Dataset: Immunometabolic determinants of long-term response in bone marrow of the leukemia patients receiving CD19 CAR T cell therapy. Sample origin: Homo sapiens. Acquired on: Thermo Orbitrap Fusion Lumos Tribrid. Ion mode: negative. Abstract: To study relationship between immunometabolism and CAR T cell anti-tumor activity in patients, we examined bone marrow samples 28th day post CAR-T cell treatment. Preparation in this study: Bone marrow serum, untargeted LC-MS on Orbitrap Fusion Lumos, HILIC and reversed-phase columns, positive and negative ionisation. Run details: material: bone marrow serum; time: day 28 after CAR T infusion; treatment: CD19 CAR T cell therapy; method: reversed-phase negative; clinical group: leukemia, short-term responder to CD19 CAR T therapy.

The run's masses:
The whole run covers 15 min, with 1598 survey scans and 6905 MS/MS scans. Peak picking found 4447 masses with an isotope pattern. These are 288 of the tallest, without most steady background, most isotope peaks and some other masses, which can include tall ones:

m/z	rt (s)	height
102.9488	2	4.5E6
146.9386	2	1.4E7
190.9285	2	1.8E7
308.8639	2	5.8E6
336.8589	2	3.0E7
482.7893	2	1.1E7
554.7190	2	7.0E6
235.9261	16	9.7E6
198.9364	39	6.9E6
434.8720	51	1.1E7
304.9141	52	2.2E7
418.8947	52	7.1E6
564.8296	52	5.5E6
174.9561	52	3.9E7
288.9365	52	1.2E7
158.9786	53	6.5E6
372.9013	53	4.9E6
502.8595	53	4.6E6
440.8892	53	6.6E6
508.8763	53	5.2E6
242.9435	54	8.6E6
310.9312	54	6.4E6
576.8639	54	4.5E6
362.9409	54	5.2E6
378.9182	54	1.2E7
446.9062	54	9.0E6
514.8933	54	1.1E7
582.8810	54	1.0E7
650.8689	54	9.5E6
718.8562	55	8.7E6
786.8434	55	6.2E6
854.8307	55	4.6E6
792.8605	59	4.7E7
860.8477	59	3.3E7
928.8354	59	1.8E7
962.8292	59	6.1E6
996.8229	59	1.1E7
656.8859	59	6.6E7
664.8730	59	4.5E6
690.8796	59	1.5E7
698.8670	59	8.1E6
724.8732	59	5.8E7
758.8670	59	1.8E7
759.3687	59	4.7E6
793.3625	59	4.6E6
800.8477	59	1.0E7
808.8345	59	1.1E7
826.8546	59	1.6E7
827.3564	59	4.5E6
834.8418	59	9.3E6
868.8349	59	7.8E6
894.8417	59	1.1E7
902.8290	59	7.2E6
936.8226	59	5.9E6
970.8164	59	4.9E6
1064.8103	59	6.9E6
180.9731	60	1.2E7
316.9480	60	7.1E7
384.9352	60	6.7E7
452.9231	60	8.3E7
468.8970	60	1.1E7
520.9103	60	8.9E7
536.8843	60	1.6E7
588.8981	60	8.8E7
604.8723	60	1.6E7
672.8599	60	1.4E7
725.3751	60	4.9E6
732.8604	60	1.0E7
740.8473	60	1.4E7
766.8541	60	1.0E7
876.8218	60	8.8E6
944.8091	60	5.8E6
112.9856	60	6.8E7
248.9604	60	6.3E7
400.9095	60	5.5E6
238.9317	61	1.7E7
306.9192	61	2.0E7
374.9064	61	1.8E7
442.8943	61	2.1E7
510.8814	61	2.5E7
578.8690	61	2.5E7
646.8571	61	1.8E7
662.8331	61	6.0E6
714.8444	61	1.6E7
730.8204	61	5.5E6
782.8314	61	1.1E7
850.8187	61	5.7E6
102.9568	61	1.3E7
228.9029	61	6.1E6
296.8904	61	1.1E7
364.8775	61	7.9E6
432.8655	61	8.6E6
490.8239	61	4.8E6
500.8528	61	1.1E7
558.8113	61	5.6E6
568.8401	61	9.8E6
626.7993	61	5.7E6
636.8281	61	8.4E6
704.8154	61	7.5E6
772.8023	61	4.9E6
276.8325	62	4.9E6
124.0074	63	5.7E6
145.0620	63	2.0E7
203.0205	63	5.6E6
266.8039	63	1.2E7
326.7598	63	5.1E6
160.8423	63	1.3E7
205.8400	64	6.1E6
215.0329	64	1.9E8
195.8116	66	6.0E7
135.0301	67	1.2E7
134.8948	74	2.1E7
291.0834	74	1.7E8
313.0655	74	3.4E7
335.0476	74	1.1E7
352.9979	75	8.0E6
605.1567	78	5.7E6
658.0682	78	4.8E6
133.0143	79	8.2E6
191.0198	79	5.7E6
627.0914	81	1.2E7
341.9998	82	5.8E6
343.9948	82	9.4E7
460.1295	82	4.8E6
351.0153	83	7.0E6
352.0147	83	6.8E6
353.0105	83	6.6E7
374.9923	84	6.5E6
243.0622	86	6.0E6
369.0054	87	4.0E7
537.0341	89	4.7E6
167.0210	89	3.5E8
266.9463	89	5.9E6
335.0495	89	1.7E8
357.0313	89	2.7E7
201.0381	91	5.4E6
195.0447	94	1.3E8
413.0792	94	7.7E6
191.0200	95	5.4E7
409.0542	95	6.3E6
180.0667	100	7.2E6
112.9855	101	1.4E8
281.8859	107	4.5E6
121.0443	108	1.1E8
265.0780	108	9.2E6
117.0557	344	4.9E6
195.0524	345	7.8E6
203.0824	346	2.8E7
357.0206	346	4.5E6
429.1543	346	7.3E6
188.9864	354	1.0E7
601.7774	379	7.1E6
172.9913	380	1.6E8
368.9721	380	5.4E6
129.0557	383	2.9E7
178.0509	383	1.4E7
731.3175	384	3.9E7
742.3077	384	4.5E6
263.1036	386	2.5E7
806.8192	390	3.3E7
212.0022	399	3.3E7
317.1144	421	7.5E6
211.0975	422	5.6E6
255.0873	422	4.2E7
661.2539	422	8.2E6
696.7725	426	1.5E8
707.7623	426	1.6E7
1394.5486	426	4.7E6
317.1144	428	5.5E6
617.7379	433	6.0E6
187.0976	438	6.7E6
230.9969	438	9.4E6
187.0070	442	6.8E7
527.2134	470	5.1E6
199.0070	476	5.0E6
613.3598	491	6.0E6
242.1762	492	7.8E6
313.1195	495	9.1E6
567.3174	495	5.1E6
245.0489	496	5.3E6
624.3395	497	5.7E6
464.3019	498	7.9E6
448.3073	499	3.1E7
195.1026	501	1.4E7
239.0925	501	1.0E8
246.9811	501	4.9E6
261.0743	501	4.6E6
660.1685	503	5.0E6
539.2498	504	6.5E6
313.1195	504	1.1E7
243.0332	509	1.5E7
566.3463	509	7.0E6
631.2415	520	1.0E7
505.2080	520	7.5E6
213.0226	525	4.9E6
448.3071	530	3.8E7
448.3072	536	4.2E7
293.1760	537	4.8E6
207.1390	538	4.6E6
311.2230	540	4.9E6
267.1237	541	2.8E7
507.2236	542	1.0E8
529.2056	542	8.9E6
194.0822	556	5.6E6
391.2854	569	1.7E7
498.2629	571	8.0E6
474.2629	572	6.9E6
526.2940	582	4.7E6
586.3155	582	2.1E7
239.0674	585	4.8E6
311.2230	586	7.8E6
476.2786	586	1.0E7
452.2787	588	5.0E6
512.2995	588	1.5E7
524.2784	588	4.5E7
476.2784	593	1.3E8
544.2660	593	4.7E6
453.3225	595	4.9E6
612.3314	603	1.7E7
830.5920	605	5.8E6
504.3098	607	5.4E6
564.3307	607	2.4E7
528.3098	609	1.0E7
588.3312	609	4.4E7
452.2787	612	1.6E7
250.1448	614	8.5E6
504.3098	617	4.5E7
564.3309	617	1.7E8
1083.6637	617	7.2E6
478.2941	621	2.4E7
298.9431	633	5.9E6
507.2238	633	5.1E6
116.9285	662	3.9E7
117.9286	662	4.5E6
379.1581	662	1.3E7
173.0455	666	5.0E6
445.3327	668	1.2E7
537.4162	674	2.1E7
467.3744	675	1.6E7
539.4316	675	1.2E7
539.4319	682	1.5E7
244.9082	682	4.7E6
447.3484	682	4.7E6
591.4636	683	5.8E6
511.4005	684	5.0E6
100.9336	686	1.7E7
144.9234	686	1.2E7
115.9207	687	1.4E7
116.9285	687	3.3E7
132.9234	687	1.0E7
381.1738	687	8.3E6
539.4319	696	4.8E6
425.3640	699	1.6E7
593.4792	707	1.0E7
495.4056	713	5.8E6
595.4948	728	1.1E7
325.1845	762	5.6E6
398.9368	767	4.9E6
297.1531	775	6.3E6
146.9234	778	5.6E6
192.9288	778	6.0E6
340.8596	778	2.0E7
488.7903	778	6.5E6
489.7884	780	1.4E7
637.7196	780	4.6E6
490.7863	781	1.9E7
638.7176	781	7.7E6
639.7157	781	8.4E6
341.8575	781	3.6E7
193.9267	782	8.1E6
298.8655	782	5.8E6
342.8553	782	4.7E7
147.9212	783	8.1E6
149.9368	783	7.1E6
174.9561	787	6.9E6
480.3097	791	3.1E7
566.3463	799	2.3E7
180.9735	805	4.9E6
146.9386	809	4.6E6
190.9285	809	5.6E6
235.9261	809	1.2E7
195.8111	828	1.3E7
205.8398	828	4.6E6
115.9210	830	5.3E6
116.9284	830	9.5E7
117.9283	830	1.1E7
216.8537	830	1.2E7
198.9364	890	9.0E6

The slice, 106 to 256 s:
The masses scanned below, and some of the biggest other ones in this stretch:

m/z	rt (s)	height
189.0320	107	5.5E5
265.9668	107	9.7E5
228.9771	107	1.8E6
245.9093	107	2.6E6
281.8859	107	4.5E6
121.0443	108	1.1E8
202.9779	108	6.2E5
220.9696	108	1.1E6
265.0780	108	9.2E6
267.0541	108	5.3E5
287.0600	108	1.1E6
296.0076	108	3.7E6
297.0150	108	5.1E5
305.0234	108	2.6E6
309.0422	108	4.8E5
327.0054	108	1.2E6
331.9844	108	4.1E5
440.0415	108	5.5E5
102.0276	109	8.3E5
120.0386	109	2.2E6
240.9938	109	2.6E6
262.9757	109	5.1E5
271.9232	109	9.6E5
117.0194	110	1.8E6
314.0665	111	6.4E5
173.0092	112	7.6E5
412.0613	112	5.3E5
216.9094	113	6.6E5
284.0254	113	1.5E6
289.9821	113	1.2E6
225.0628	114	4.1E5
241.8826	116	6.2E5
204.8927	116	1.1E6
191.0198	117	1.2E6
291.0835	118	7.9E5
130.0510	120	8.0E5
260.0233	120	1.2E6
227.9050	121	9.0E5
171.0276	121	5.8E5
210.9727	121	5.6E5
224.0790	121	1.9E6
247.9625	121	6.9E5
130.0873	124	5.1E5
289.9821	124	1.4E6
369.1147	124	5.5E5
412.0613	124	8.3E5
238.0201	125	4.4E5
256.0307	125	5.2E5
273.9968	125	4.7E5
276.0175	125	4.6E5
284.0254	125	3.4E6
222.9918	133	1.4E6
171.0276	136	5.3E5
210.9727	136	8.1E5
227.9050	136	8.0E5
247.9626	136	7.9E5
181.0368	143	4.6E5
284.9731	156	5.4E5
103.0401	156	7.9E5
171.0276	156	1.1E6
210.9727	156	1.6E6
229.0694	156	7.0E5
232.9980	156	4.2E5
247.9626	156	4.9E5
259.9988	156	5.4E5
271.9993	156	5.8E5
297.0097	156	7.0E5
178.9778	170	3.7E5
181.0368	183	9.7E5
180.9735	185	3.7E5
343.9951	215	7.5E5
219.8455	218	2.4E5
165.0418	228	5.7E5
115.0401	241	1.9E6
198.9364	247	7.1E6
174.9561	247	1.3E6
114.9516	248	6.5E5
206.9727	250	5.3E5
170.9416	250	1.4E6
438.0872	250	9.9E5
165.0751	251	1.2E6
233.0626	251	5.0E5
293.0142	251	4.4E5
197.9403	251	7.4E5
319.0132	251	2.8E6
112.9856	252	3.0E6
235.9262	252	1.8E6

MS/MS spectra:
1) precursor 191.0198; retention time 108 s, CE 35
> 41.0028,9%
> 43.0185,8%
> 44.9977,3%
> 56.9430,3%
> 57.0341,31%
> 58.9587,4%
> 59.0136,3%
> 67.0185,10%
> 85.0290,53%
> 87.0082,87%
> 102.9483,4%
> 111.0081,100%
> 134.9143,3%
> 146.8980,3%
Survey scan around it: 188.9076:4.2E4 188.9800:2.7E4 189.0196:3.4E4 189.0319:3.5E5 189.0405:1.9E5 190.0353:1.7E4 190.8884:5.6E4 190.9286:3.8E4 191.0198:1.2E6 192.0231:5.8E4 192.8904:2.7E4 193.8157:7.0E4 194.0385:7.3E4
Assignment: [M-H]-, C6H8O7, O=C(O)CC(O)(CC(=O)O)C(=O)O, Citric acid [level 2]. Compound class: Organic acids and derivatives > Carboxylic acids and derivatives.
Assigned peaks:
- 111.0081 C5H3O3- (CH4O4 lost)
- 87.0082 C3H3O3-
- 85.0290 C4H5O2-
- 67.0185 C4H3O-
- 59.0136 C2H3O2- acetate or sugar cross-ring ion
- 57.0341 C3H5O-
- 43.0185 C2H3O-
- 41.0028 C2HO-

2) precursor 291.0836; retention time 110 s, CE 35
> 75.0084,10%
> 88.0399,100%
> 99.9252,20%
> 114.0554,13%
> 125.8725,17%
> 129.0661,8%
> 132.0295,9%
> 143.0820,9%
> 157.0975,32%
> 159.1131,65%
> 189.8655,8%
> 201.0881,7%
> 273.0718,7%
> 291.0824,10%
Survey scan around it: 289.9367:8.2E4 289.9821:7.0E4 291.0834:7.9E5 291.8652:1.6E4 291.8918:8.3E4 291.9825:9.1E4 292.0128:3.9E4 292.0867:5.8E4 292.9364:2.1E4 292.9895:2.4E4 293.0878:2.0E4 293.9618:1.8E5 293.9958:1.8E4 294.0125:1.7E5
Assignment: Tentative: EDTA (C10H16N2O8, [M-H]-), O=C(O)CN(CCN(CC(=O)O)CC(=O)O)CC(=O)O, or a close isomer. Belongs to Organic acids and derivatives > Carboxylic acids and derivatives.
Assigned peaks:
- 291.0824 C10H15N2O8- precursor
- 273.0718 C10H13N2O7- (H2O lost)
- 159.1131 C7H15N2O2-
- 157.0975 C7H13N2O2-
- 143.0820 C6H11N2O2-
- 132.0295 C4H6NO4-
- 129.0661 C5H9N2O2-
- 114.0554 C5H8NO2-
- 88.0399 C3H6NO2-
- 75.0084 C2H3O3-

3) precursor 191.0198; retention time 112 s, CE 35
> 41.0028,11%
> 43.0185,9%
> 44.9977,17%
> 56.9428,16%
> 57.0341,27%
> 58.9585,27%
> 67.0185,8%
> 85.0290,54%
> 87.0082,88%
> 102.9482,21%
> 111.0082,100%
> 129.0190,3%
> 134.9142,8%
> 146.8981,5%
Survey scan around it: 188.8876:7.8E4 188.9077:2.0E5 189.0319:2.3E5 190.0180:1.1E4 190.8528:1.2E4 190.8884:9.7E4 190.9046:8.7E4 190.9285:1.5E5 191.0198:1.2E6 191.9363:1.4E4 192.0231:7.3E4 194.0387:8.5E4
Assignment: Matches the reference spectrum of Citric acid. Formula C6H8O7, ion [M-H]-, structure O=C(O)CC(O)(CC(=O)O)C(=O)O. A positional isomer or stereoisomer could give the same spectrum. Class: Organic acids and derivatives / Carboxylic acids and derivatives.
Assigned peaks:
- 129.0190 C5H5O4- (CH2O3 lost)
- 111.0082 C5H3O3- (CH4O4 lost)
- 87.0082 C3H3O3-
- 85.0290 C4H5O2-
- 67.0185 C4H3O-
- 57.0341 C3H5O-
- 44.9977 CHO2-
- 43.0185 C2H3O-
- 41.0028 C2HO-

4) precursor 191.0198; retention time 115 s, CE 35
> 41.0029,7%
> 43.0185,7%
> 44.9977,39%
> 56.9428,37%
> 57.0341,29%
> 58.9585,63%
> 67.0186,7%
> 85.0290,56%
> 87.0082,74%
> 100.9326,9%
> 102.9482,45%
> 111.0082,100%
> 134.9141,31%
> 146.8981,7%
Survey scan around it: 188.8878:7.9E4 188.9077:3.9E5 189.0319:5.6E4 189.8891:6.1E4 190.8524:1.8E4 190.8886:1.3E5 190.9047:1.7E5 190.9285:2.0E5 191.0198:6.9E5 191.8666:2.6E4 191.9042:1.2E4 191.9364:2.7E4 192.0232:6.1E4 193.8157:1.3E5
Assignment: Best structure, with high confidence: Citric acid, O=C(O)CC(O)(CC(=O)O)C(=O)O (C6H8O7, [M-H]-). Confidence 0.92. Class: Carboxylic acids and derivatives.
Ranked candidates for C6H8O7 [M-H]-:
- Citric acid, O=C(O)CC(O)(CC(=O)O)C(=O)O: 0.92
- not listed: 0.08
Assigned peaks:
- 111.0082 C5H3O3- (CH4O4 lost)
- 87.0082 C3H3O3-
- 85.0290 C4H5O2-
- 67.0186 C4H3O-
- 57.0341 C3H5O-
- 44.9977 CHO2-
- 43.0185 C2H3O-
- 41.0029 C2HO-

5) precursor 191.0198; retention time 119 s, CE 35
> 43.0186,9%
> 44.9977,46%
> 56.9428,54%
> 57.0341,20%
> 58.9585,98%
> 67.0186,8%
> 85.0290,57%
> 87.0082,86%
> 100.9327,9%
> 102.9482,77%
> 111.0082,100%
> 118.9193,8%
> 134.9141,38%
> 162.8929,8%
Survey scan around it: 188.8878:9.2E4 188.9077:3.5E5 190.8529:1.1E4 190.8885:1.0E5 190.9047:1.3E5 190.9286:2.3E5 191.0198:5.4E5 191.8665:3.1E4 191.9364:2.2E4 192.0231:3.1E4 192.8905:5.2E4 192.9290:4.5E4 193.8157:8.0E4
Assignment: Best structure, with high confidence: Citric acid, O=C(O)CC(O)(CC(=O)O)C(=O)O (C6H8O7, [M-H]-). Confidence 0.91. Class: Carboxylic acids and derivatives.
Ranked candidates for C6H8O7 [M-H]-:
- Citric acid, O=C(O)CC(O)(CC(=O)O)C(=O)O: 0.91
- not listed: 0.09
Assigned peaks:
- 111.0082 C5H3O3- (CH4O4 lost)
- 87.0082 C3H3O3-
- 85.0290 C4H5O2-
- 67.0186 C4H3O-
- 57.0341 C3H5O-
- 44.9977 CHO2-
- 43.0186 C2H3O-

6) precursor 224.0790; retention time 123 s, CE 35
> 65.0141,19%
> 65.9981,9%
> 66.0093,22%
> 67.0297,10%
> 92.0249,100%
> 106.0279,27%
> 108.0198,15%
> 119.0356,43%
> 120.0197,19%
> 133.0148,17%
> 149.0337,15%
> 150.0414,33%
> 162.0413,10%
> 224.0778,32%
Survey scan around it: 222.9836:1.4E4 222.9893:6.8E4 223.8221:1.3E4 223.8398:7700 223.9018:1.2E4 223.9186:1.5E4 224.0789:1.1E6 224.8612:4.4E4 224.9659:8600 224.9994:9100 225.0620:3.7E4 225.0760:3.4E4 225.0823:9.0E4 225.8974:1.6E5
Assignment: Neutral formula C8H11N5O3 ([M-H]-); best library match Acyclovir, SMILES Nc1nc2c(ncn2COCCO)c(=O)[nH]1. Stereochemistry is not determined. Belongs to Organoheterocyclic compounds / Imidazopyrimidines.
Assigned peaks:
- 224.0778 C8H10N5O3- precursor
- 162.0413 C6H4N5O- from *Cn1cnc2c(=O)[nH]c(N)nc21
- 150.0414 C5H4N5O- from *n1cnc2c(=O)[nH]c(N)nc21
- 149.0337 C5H3N5O-•
- 119.0356 C5H3N4-
- 108.0198 C4H2N3O-
- 106.0279 C4H2N4-•
- 92.0249 C4H2N3-
- 67.0297 C3H3N2-
- 65.9981 C3NO-
- 65.0141 C3HN2-

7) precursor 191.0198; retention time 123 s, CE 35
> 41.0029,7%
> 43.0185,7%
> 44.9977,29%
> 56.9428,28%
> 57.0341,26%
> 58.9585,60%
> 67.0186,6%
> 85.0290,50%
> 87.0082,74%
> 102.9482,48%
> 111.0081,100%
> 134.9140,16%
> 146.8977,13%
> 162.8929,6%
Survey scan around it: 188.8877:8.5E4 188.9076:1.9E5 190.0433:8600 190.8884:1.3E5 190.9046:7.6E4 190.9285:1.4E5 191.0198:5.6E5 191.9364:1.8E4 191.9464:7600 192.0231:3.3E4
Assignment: Best structure, with high confidence: Citric acid, O=C(O)CC(O)(CC(=O)O)C(=O)O (C6H8O7, [M-H]-). Confidence 0.93. Class: Carboxylic acids and derivatives.
Ranked candidates for C6H8O7 [M-H]-:
- Citric acid, O=C(O)CC(O)(CC(=O)O)C(=O)O: 0.93
- not listed: 0.07
Assigned peaks:
- 111.0081 C5H3O3- (CH4O4 lost)
- 87.0082 C3H3O3-
- 85.0290 C4H5O2-
- 67.0186 C4H3O-
- 57.0341 C3H5O-
- 44.9977 CHO2-
- 43.0185 C2H3O-
- 41.0029 C2HO-

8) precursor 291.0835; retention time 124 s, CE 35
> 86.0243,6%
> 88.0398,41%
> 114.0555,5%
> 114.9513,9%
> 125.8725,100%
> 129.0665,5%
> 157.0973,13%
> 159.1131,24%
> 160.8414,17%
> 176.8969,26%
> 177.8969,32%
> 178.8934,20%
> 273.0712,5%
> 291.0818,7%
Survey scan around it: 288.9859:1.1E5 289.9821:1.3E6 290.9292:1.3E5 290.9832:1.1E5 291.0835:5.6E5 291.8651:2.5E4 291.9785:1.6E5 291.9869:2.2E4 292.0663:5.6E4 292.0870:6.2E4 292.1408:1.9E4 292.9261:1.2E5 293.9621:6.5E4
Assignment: The ion is C10H15N2O8-. Some main peaks are unassigned, so the spectrum may be mixed.

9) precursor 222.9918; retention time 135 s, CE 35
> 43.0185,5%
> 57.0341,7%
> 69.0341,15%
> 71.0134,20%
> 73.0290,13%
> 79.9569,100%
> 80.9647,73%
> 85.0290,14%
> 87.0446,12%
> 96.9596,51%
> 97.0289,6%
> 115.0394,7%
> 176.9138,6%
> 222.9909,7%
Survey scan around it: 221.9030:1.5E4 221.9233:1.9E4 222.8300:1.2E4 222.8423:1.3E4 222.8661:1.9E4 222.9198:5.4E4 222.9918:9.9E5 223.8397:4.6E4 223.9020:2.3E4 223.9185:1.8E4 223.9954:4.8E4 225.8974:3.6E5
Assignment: Likely formula C6H8O7S ([M-H]-, ion C6H7O7S-). Confidence 0.99.
Assigned peaks:
- 222.9909 C6H7O7S- precursor
- 115.0394 C5H7O3-
- 97.0289 C5H5O2-
- 96.9596 HO4S-
- 87.0446 C4H7O2-
- 85.0290 C4H5O2-
- 80.9647 HO3S-
- 73.0290 C3H5O2-
- 71.0134 C3H3O2-
- 69.0341 C4H5O-
- 57.0341 C3H5O-
- 43.0185 C2H3O-

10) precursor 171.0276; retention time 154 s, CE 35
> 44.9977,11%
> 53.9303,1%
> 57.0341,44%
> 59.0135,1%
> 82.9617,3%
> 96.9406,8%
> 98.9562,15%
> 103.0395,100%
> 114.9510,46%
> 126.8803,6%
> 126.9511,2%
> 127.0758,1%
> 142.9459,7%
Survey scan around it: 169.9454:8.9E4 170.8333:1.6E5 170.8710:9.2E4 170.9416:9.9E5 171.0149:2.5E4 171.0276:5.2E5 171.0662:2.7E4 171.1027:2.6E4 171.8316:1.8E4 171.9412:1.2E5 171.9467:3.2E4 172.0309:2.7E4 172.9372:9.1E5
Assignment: Likely formula C4H8O3 ([M-H+HCOONa]-, ion C5H8NaO5-). This ion alone may not settle the call. Confidence 0.92.
Assigned peaks:
- 103.0395 C4H7O3- (CHNaO2 lost)
- 57.0341 C3H5O-
- 44.9977 CHO2-

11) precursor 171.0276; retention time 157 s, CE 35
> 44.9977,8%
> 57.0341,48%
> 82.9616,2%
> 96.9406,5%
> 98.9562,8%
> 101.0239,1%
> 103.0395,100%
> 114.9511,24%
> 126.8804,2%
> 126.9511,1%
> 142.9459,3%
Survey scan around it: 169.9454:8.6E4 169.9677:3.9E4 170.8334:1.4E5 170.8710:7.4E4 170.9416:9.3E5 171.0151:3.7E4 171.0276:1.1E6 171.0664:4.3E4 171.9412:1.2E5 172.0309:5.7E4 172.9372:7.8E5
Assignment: Likely formula C4H8O3 ([M-H+HCOONa]-, ion C5H8NaO5-). This ion alone may not settle the call. Confidence 0.92.
Assigned peaks:
- 103.0395 C4H7O3- (CHNaO2 lost)
- 57.0341 C3H5O-
- 44.9977 CHO2-

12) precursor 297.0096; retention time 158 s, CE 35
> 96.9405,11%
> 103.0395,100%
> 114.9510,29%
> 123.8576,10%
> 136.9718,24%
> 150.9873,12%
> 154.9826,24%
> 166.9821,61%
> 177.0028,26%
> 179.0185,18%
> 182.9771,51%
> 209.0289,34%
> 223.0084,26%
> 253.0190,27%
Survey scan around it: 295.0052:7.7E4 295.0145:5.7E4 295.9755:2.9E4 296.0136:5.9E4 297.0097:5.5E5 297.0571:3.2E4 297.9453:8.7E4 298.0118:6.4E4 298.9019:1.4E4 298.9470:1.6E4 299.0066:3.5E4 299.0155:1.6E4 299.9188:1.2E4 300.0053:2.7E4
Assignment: Ion C8H9O12-; neutral C8H10O12, RDBE 4; structure open.
Assigned peaks:
- 253.0190 C7H9O10- (CO2 lost)
- 223.0084 C6H7O9- (C2H2O3 lost)
- 209.0289 C6H9O8- (C2O4 lost)
- 179.0185 C5H7O7-
- 177.0028 C5H5O7-
- 103.0395 C4H7O3-

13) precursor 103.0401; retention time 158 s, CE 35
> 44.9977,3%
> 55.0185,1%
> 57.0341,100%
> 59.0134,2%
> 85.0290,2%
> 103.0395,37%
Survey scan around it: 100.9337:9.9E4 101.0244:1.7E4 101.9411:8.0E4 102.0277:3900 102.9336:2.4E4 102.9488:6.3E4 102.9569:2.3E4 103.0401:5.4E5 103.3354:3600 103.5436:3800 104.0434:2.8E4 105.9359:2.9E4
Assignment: Elutes with scan 10, and the two masses fit one molecule, C4H8O3, as [M-H+HCOONa]- there and [M-H]- here. That would make the ion C4H7O3-.
Assigned peaks:
- 103.0395 C4H7O3- precursor
- 57.0341 C3H5O- (CH2O2 lost)

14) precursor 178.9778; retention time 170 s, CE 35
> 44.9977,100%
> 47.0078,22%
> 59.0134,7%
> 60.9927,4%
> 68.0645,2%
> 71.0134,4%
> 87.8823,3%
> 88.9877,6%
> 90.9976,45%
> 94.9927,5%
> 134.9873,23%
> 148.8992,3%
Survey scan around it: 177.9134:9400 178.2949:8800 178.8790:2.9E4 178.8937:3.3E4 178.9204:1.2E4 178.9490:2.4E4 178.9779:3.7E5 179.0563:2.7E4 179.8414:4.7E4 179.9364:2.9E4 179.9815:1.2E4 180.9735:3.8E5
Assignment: Precursor loses CO2 to 134.9873.

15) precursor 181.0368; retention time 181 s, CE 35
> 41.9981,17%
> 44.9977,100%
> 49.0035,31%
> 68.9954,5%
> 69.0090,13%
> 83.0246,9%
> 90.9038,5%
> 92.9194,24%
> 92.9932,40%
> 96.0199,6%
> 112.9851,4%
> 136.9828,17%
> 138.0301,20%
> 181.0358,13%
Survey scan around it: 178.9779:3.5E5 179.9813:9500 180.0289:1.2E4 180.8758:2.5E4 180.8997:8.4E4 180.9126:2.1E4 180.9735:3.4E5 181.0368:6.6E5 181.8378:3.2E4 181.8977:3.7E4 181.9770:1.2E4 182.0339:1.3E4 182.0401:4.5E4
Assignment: Likely formula C6H6N4O3 ([M-H]-, ion C6H5N4O3-). Confidence 0.94.
Ranked candidates for C6H6N4O3 [M-H]-:
- 1-methyluric acid, Cn1c(=O)[nH]c2[nH]c(=O)[nH]c2c1=O: 0.15
- 9-Methyluric acid, Cn1c(=O)[nH]c2c(=O)[nH]c(=O)[nH]c21: 0.06
- not listed: 0.79
Assigned peaks:
- 181.0358 C6H5N4O3- precursor
- 138.0301 C5H4N3O2- (HNCO lost)
- 96.0199 C3H2N3O- (C3H3NO2 lost)
- 83.0246 C3H3N2O- (C3H2N2O2 lost)
- 69.0090 C2HN2O-
- 44.9977 CHO2-
- 41.9981 CNO-

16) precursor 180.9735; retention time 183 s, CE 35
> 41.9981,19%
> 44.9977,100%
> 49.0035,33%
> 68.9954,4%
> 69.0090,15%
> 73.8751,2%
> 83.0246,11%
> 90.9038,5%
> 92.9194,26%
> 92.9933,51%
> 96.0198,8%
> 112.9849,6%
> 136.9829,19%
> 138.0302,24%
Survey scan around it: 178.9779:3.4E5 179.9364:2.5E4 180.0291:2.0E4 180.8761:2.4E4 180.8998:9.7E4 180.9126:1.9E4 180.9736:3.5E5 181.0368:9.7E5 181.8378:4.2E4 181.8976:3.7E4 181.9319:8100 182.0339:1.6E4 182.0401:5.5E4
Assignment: Unassigned. The spectrum may be mixed.

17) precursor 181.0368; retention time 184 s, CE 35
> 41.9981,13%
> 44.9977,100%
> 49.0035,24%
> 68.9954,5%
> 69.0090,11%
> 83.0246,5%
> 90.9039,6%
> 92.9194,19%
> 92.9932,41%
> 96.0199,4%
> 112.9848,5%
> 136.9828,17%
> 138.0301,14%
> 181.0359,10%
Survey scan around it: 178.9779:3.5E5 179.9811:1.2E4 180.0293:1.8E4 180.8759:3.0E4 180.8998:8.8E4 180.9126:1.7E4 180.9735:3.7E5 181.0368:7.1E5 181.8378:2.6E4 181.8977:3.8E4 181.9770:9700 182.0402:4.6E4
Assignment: Likely formula C6H6N4O3 ([M-H]-, ion C6H5N4O3-). Confidence 0.94.
Ranked candidates for C6H6N4O3 [M-H]-:
- 1-methyluric acid, Cn1c(=O)[nH]c2[nH]c(=O)[nH]c2c1=O: 0.15
- 9-Methyluric acid, Cn1c(=O)[nH]c2c(=O)[nH]c(=O)[nH]c21: 0.06
- not listed: 0.79
Assigned peaks:
- 181.0359 C6H5N4O3- precursor
- 138.0301 C5H4N3O2- (HNCO lost)
- 96.0199 C3H2N3O- (C3H3NO2 lost)
- 83.0246 C3H3N2O- (C3H2N2O2 lost)
- 69.0090 C2HN2O-
- 44.9977 CHO2-
- 41.9981 CNO-

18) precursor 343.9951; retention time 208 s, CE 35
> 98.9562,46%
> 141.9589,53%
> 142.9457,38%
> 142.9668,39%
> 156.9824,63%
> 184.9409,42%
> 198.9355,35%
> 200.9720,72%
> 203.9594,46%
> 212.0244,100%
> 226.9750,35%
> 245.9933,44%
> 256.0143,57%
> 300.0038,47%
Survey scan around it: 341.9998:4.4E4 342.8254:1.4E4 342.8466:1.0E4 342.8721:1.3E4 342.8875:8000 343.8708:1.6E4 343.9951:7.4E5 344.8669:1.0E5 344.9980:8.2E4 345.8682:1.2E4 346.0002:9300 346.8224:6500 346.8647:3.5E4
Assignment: Likely inorganic or metal-containing ion. Confidence 0.80.

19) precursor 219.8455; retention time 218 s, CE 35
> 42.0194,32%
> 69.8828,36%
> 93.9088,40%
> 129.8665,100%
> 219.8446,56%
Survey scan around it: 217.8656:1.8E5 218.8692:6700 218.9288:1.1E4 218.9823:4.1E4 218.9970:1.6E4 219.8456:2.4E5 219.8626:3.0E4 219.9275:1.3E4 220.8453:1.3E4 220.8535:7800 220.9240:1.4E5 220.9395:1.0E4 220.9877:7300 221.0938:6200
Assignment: Likely inorganic or metal-containing ion. Confidence 0.65.

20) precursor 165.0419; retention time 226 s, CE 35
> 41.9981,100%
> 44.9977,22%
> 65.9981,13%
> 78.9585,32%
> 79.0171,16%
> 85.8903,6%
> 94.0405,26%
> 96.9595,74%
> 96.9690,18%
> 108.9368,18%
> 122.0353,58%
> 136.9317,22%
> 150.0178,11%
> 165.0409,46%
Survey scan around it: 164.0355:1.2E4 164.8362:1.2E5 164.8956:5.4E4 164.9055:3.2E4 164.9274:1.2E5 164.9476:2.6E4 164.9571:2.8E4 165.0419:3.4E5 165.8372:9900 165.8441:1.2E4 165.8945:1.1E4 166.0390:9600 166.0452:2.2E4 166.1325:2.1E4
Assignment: The ion is C6H5N4O2-. Confidence 1.00.
Assigned peaks:
- 165.0409 C6H5N4O2- precursor
- 122.0353 C5H4N3O- (HNCO lost)
- 94.0405 C4H4N3- (C2HNO2 lost)
- 79.0171 C3HN3-•
- 65.9981 C3NO- (C3H5N3O lost)
- 44.9977 CHO2-
- 41.9981 CNO-

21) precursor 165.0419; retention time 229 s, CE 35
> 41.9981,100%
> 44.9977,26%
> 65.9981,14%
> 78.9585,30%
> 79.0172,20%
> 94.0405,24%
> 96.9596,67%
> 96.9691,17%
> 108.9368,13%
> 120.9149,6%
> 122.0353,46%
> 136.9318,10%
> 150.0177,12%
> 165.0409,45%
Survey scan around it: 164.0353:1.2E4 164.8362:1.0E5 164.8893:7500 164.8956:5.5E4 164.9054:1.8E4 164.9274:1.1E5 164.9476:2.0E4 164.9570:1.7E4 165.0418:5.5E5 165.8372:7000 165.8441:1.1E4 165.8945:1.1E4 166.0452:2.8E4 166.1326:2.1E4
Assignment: Likely formula C6H6N4O2 ([M-H]-, ion C6H5N4O2-). Confidence 1.00.
Ranked candidates for C6H6N4O2 [M-H]-:
- 3-Methylxanthine, Cn1c(=O)[nH]c(=O)c2[nH]cnc21: 0.29
- 4-methyl-1H-pyrazolo[4,5-d]pyrimidine-5,7-dione, Cn1c(=O)[nH]c(=O)c2[nH]ncc21: 0.04
- not listed: 0.67
Assigned peaks:
- 165.0409 C6H5N4O2- precursor
- 122.0353 C5H4N3O- (HNCO lost)
- 94.0405 C4H4N3- (C2HNO2 lost)
- 79.0172 C3HN3-•
- 65.9981 C3NO- (C3H5N3O lost)
- 44.9977 CHO2-
- 41.9981 CNO-

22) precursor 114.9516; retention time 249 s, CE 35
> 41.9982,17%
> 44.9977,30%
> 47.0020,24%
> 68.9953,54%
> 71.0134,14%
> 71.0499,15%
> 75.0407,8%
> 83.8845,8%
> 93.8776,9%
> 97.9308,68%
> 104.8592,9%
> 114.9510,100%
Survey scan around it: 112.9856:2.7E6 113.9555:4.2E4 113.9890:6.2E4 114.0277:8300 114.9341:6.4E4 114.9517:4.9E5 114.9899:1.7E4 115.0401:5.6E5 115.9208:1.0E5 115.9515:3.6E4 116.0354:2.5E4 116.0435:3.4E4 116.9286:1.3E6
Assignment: No annotation. The spectrum may be mixed.

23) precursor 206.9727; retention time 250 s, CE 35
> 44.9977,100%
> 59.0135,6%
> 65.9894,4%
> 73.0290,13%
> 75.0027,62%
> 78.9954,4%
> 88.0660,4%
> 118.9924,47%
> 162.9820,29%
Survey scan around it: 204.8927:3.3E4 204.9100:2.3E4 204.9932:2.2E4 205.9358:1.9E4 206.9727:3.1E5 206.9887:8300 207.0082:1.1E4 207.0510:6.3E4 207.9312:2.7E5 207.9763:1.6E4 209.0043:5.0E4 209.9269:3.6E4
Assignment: Precursor loses CO2 to 162.9820.

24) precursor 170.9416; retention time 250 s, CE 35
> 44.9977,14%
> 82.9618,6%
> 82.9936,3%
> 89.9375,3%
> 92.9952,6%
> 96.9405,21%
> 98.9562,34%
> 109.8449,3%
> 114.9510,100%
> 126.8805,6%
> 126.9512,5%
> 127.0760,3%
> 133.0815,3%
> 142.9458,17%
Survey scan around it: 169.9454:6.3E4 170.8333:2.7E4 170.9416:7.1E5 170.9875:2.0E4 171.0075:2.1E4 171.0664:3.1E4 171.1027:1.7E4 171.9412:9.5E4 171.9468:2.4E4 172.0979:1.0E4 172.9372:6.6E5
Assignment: Likely inorganic or metal-containing ion. Confidence 0.80.

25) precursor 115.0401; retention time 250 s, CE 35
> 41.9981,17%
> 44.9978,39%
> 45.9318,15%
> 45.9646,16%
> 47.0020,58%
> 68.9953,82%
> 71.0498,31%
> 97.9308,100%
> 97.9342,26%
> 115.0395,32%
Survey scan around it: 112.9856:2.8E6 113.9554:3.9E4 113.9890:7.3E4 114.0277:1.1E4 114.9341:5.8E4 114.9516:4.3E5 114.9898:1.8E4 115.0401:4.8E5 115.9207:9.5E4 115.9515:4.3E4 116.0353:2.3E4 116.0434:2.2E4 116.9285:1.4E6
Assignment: Likely formula C5H8O3 ([M-H]-, ion C5H7O3-). The spectrum may be mixed.

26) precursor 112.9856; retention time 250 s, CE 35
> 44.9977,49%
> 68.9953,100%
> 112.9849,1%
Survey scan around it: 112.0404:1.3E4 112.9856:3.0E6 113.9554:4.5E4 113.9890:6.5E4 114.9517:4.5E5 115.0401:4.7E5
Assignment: [M-H]- of C2HF3O2, probably Trifluoroacetic acid, O=C(O)C(F)(F)F. Confidence 0.81. Class: Carboxylic acids and derivatives.
Ranked candidates for C2HF3O2 [M-H]-:
- Trifluoroacetic acid, O=C(O)C(F)(F)F: 0.81
- not listed: 0.19
Assigned peaks:
- 112.9849 C2F3O2- precursor
- 68.9953 CF3- (CO2 lost)

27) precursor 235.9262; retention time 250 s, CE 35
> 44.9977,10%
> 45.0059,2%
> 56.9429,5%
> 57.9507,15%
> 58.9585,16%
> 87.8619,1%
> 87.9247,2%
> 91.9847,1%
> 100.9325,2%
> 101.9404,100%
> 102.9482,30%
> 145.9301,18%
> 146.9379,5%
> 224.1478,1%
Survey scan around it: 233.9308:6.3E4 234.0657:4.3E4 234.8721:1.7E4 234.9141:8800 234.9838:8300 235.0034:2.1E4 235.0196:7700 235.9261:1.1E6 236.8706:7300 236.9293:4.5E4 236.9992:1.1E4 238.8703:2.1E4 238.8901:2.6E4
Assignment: Likely inorganic or metal-containing ion. Confidence 0.80.

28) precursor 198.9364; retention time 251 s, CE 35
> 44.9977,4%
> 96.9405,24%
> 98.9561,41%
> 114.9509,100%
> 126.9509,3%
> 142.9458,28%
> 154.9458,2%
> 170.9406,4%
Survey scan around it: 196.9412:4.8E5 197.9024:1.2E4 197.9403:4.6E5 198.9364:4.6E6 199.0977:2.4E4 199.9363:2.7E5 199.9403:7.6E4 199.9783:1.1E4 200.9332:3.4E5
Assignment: Likely inorganic or metal-containing ion. Confidence 0.80.

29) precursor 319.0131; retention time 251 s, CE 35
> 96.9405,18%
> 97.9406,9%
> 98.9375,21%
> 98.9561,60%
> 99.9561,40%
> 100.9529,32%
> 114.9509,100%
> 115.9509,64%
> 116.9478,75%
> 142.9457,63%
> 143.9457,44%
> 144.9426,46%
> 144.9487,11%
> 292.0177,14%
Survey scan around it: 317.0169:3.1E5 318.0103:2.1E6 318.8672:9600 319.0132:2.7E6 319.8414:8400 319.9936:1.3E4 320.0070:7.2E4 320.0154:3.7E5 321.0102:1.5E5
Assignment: Likely inorganic or metal-containing ion. Confidence 0.80.

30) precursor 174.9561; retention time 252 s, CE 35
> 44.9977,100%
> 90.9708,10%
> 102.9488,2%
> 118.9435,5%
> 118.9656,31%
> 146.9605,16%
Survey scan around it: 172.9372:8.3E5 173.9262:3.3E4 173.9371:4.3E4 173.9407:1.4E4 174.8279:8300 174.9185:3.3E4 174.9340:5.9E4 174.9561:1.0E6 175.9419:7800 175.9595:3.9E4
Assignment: Likely inorganic or metal-containing ion. Confidence 0.80.

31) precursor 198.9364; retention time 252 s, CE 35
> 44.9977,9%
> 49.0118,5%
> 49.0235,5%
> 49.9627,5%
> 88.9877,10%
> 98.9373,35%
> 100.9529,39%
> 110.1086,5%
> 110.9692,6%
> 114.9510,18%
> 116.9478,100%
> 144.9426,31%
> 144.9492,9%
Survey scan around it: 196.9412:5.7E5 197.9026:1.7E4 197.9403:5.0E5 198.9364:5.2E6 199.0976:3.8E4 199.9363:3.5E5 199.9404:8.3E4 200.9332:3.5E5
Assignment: Likely inorganic or metal-containing ion. Confidence 0.80.

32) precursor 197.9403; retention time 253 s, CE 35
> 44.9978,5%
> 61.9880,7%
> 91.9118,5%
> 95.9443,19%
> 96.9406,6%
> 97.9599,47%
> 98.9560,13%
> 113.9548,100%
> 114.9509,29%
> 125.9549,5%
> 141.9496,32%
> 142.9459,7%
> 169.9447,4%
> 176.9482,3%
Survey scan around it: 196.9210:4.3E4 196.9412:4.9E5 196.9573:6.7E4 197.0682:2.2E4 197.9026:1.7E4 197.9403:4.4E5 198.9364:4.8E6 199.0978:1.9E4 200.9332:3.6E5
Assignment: Likely inorganic or metal-containing ion. Confidence 0.80.

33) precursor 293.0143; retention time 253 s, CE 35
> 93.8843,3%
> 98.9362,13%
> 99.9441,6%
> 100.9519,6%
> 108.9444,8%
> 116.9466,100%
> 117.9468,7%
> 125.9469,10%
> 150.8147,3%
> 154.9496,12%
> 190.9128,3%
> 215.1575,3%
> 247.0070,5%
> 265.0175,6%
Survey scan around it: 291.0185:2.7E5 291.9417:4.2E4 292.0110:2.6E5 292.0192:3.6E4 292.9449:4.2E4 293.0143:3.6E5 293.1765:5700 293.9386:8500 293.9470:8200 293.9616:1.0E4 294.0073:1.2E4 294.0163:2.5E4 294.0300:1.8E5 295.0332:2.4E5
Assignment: Likely inorganic or metal-containing ion. Confidence 0.80.

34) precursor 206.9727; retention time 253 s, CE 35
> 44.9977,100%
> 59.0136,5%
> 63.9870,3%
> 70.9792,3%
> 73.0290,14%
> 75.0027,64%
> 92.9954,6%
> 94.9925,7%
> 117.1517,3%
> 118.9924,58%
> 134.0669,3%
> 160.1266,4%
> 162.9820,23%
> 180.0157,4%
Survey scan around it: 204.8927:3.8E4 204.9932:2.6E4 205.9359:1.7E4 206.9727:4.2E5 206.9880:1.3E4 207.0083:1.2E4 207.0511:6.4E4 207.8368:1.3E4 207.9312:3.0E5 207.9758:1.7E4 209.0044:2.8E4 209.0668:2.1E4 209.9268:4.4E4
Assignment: Precursor loses CO2 to 162.9820.

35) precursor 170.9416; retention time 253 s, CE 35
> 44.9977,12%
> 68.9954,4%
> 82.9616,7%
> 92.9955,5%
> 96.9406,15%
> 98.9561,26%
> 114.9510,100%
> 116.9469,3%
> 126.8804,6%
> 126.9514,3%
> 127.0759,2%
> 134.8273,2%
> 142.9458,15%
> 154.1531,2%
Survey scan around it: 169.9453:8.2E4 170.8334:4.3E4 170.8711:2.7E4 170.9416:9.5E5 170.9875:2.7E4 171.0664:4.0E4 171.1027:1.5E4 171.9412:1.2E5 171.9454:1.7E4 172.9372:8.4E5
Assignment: Likely inorganic or metal-containing ion. Confidence 0.80.

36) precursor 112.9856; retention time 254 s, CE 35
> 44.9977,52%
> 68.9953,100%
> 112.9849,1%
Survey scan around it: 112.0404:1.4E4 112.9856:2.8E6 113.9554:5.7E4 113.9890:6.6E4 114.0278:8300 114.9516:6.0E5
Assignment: [M-H]- of C2HF3O2, probably Trifluoroacetic acid, O=C(O)C(F)(F)F. Confidence 0.81. Class: Carboxylic acids and derivatives.
Ranked candidates for C2HF3O2 [M-H]-:
- Trifluoroacetic acid, O=C(O)C(F)(F)F: 0.81
- not listed: 0.19
Assigned peaks:
- 112.9849 C2F3O2- precursor
- 68.9953 CF3- (CO2 lost)

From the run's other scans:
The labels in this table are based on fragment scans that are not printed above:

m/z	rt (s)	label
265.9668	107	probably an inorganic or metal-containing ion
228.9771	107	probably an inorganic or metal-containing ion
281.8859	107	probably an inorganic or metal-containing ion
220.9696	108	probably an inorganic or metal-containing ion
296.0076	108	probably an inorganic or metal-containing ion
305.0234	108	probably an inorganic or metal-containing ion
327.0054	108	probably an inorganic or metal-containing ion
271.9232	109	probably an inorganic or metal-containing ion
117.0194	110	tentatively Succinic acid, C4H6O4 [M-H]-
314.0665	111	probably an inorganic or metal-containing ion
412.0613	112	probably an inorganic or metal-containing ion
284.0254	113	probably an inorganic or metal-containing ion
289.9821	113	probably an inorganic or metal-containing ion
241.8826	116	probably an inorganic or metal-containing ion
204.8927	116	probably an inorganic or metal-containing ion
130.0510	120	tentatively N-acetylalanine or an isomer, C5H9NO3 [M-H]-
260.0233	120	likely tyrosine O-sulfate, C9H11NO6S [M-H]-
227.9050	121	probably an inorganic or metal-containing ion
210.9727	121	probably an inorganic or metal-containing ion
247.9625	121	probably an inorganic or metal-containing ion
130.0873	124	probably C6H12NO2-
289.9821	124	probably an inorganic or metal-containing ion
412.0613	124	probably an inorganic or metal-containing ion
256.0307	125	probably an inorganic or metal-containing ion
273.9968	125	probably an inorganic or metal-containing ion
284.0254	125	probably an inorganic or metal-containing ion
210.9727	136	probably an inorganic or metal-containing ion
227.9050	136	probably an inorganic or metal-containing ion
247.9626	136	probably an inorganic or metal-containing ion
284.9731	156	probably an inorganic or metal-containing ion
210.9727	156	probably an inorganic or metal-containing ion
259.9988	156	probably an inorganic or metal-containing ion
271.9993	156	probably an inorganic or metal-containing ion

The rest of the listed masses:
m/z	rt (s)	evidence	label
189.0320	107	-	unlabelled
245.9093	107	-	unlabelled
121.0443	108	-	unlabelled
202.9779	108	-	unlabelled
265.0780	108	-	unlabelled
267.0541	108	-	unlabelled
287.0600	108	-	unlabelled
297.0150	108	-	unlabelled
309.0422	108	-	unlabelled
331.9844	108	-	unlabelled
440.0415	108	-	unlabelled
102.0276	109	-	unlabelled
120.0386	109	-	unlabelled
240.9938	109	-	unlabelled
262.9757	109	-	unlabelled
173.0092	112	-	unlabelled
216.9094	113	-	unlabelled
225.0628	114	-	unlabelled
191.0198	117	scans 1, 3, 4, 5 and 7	putatively Citric acid, C6H8O7 [M-H]-
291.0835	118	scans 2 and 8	tentatively EDTA or an isomer, C10H16N2O8 [M-H]-, usually a lab contaminant
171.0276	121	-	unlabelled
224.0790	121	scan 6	putatively Acyclovir, C8H11N5O3 [M-H]-
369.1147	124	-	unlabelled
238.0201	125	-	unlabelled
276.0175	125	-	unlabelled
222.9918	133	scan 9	probably C6H8O7S [M-H]-
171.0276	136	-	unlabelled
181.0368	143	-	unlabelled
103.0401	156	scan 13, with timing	probably [M-H]- of the molecule that gives 171.0276 (C4H8O3)
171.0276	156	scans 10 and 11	probably C4H8O3 [M-H+HCOONa]-
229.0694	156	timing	probably [2M+Na-2H]- of the molecule that gives 171.0276 (C4H8O3)
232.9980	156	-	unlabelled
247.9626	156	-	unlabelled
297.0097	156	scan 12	C8H9O12-
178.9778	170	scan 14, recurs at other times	unlabelled (perhaps background, or a peak's tail)
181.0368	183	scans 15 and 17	probably C6H6N4O3 [M-H]-
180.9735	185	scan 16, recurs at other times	unlabelled (perhaps background, or a peak's tail)
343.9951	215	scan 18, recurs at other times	probably an inorganic or metal-containing ion (perhaps background, or a peak's tail)
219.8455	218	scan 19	probably an inorganic or metal-containing ion
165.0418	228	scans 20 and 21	probably C6H6N4O2 [M-H]-
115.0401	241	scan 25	probably C5H8O3 [M-H]- (the spectrum may be mixed)
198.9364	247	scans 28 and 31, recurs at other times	probably an inorganic or metal-containing ion (perhaps background, or a peak's tail)
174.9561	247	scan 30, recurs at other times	probably an inorganic or metal-containing ion (perhaps background, or a peak's tail)
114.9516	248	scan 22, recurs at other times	unlabelled (perhaps background, or a peak's tail)
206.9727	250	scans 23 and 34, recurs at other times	unlabelled (perhaps background, or a peak's tail)
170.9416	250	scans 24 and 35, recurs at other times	probably an inorganic or metal-containing ion (perhaps background, or a peak's tail)
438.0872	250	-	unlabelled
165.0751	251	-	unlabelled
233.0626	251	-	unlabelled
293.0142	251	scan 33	probably an inorganic or metal-containing ion
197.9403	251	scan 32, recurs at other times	probably an inorganic or metal-containing ion (perhaps background, or a peak's tail)
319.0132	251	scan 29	probably an inorganic or metal-containing ion
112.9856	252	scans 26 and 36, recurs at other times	likely Trifluoroacetic acid, C2HF3O2 [M-H]-, usually a lab contaminant (perhaps background, or a peak's tail)
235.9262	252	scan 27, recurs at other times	probably an inorganic or metal-containing ion (perhaps background, or a peak's tail)

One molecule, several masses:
- At 156 s, 3 masses probably come from one molecule, C4H8O3: 171.0276 [M-H+HCOONa]-, 103.0401 [M-H]- and 229.0694 [2M+Na-2H]-.